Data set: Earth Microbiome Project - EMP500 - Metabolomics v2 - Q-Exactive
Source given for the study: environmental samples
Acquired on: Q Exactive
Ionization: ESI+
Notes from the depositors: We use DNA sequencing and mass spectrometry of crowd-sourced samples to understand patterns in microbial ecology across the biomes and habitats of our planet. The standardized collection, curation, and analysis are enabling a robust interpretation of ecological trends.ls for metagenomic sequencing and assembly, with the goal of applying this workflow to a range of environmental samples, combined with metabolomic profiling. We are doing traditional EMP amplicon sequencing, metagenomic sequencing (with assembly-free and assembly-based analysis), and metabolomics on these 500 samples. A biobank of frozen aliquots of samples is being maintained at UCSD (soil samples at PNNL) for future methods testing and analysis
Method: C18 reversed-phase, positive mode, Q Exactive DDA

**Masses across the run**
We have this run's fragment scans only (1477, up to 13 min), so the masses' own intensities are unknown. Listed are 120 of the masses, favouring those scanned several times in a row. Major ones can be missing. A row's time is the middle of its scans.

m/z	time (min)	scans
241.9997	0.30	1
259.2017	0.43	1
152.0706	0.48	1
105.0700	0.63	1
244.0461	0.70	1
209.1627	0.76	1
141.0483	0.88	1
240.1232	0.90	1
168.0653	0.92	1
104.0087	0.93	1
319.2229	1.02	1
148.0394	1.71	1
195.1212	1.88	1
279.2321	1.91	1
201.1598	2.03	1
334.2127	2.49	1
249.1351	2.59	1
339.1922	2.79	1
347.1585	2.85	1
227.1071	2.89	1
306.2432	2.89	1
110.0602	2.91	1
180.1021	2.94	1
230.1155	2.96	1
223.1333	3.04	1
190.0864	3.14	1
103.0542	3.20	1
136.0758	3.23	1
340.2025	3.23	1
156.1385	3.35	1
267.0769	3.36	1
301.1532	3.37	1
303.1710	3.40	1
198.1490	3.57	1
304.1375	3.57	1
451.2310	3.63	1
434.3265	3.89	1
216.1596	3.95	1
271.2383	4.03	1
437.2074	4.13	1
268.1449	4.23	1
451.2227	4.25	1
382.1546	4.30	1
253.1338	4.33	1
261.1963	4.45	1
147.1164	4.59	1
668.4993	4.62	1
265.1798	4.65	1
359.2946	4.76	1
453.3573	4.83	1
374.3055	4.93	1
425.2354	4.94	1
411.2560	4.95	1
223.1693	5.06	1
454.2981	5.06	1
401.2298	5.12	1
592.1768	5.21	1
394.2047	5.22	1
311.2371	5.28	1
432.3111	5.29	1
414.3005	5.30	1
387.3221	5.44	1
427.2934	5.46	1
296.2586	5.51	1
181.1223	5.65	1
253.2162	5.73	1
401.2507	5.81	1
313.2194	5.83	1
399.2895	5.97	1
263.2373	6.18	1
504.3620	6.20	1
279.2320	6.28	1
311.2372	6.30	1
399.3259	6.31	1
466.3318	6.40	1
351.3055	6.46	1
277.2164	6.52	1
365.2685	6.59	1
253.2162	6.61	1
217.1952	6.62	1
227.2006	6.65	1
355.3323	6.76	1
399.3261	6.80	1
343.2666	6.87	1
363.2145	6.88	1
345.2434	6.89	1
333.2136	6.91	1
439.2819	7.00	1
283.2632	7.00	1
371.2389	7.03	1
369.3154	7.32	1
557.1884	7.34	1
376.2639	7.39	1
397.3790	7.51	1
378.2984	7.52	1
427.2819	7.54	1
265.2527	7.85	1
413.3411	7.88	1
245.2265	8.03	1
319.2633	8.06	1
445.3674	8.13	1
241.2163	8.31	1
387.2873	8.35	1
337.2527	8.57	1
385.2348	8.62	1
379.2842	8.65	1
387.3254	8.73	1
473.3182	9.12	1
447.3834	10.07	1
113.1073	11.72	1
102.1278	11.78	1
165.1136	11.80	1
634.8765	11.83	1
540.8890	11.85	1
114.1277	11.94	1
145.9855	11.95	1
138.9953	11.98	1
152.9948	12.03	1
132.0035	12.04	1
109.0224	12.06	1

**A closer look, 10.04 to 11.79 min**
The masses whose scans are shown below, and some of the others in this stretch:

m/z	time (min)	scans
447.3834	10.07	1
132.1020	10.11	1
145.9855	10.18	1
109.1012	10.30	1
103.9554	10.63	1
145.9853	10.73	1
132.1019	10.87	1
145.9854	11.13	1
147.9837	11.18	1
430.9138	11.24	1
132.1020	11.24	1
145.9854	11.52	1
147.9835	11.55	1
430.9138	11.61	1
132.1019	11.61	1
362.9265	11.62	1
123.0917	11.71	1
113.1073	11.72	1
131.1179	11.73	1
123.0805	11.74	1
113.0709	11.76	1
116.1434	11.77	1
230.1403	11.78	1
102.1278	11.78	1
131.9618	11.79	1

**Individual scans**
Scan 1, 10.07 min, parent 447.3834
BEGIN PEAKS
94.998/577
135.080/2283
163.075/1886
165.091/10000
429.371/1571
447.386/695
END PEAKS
The ion is C29H51O3+. Estimated probability 1.00. Class: Prenol lipids.
Annotated peaks: 135.080 C9H11O+ | 163.075 C10H11O2+ | 165.091 C10H13O2+ | 447.386 C29H51O3+ (precursor)

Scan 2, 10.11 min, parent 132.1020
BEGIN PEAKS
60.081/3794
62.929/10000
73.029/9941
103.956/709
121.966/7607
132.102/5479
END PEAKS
Ion C6H14NO2+, likely [M]+ of C6H14NO2; structure open.

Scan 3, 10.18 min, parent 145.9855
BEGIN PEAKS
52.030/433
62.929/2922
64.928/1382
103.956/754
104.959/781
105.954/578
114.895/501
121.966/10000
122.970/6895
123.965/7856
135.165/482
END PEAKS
Likely inorganic or metal-containing ion. Estimated probability 0.80.

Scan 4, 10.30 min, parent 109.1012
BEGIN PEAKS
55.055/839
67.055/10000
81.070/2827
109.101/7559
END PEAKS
The ion is C8H13+. Estimated probability 1.00.
Annotated peaks: 55.055 C4H7+ (loss of C4H6) | 67.055 C5H7+ (loss of C3H6) | 81.070 C6H9+ (loss of C2H4) | 109.101 C8H13+ (precursor)

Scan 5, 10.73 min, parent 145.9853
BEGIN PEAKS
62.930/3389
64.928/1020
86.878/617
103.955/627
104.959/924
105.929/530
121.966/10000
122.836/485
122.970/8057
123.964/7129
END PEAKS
Likely inorganic or metal-containing ion. Estimated probability 0.80.

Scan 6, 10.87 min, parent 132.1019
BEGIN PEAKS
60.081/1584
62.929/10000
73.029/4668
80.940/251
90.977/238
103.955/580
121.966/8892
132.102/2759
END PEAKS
Ion C6H14NO2+, likely [M]+ of C6H14NO2; structure open. Much of the strong signal is not assigned to this ion.

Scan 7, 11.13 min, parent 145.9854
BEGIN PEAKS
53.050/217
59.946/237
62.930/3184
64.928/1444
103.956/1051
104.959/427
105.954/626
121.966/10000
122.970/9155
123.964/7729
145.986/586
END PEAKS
Likely inorganic or metal-containing ion. Estimated probability 0.80.

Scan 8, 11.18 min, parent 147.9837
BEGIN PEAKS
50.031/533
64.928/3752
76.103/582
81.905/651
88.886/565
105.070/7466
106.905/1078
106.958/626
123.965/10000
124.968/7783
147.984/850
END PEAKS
Likely inorganic or metal-containing ion. Estimated probability 0.80.

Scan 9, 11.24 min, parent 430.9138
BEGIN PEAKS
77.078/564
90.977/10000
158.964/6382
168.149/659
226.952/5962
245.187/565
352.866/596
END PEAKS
Likely salt cluster ion. Estimated probability 0.84.

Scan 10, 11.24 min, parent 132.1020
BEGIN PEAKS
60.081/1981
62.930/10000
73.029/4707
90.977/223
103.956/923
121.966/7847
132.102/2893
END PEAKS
Ion C6H14NO2+, likely [M]+ of C6H14NO2; structure open. Much of the strong signal is not assigned to this ion.

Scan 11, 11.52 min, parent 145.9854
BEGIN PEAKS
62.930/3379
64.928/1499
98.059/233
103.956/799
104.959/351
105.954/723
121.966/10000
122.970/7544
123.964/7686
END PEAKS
Likely inorganic or metal-containing ion. Estimated probability 0.80.

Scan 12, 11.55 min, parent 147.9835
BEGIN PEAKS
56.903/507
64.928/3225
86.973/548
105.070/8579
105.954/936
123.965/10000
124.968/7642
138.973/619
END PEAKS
Likely inorganic or metal-containing ion. Estimated probability 0.80.

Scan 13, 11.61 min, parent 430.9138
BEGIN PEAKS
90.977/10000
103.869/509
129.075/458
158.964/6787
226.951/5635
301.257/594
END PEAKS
Likely salt cluster ion. Estimated probability 0.84.

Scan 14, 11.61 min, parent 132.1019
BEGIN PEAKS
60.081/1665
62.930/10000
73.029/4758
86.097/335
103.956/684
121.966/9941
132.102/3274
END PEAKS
Ion C6H14NO2+, likely [M]+ of C6H14NO2; structure open. Much of the strong signal is not assigned to this ion.

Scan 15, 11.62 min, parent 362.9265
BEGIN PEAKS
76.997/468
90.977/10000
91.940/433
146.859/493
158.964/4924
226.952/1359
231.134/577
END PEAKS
Likely salt cluster ion. Estimated probability 0.94.

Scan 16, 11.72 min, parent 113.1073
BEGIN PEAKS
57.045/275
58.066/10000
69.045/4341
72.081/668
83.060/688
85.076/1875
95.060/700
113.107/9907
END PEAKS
Ion C6H13N2+, likely [M+H]+ of C6H12N2; structure open. Estimated probability 0.81. Class: Organonitrogen compounds.
Chance of each structure for C6H13N2 [M]+: cyanomethyl-ethyl-dimethylazanium, CC[N+](C)(C)CC#N (0.15) | not listed (0.85)
Annotated peaks: 58.066 C3H8N+ (loss of C3H5N) | 69.045 C3H5N2+ (loss of C3H8) | 72.081 C4H10N+ (loss of C2H3N) | 83.060 C4H7N2+ (loss of C2H6) | 85.076 C4H9N2+ (loss of C2H4) | 113.107 C6H13N2+ (precursor)

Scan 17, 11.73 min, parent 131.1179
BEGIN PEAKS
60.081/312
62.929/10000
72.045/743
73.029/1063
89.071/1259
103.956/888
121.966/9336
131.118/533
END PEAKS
The ion is C6H15N2O+. This ion alone may not settle the call. Much of the strong signal is not assigned to this ion.

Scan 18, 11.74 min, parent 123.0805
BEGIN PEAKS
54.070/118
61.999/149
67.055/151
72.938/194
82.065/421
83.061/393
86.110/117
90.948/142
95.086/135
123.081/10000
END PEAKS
Ion formula probably C8H11O+. A better scan would help confirm this.

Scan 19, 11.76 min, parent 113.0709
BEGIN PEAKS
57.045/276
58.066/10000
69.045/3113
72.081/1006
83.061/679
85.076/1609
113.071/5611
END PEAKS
The ion is C5H9N2O+. Estimated probability 1.00.
Annotated peaks: 58.066 C3H8N+ (loss of C2HNO) | 69.045 C3H5N2+ (loss of C2H4O) | 83.061 C4H7N2+ (loss of CH2O) | 85.076 C4H9N2+ (loss of CO) | 113.071 C5H9N2O+ (precursor)

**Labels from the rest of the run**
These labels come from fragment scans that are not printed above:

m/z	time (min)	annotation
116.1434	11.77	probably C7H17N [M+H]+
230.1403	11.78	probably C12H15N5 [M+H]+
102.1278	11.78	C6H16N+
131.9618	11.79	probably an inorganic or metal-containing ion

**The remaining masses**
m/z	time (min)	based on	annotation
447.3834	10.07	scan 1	C29H51O3+
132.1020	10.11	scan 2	probably C6H14NO2 [M]+
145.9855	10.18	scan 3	probably an inorganic or metal-containing ion
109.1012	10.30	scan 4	C8H13+
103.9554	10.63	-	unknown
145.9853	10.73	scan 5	probably an inorganic or metal-containing ion
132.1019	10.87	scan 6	probably C6H14NO2 [M]+ (the spectrum may be mixed)
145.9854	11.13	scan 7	probably an inorganic or metal-containing ion
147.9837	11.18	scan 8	probably an inorganic or metal-containing ion
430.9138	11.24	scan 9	probably a salt cluster ion
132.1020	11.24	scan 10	probably C6H14NO2 [M]+ (the spectrum may be mixed)
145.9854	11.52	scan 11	probably an inorganic or metal-containing ion
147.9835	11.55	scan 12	probably an inorganic or metal-containing ion
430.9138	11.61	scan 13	probably a salt cluster ion
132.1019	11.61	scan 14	probably C6H14NO2 [M]+ (the spectrum may be mixed)
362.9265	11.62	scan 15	probably a salt cluster ion
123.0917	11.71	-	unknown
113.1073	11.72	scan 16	probably C6H12N2 [M+H]+
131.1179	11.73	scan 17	probably C6H15N2O+ (the spectrum may be mixed)
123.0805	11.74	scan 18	tentatively C8H11O+
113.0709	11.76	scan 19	C5H9N2O+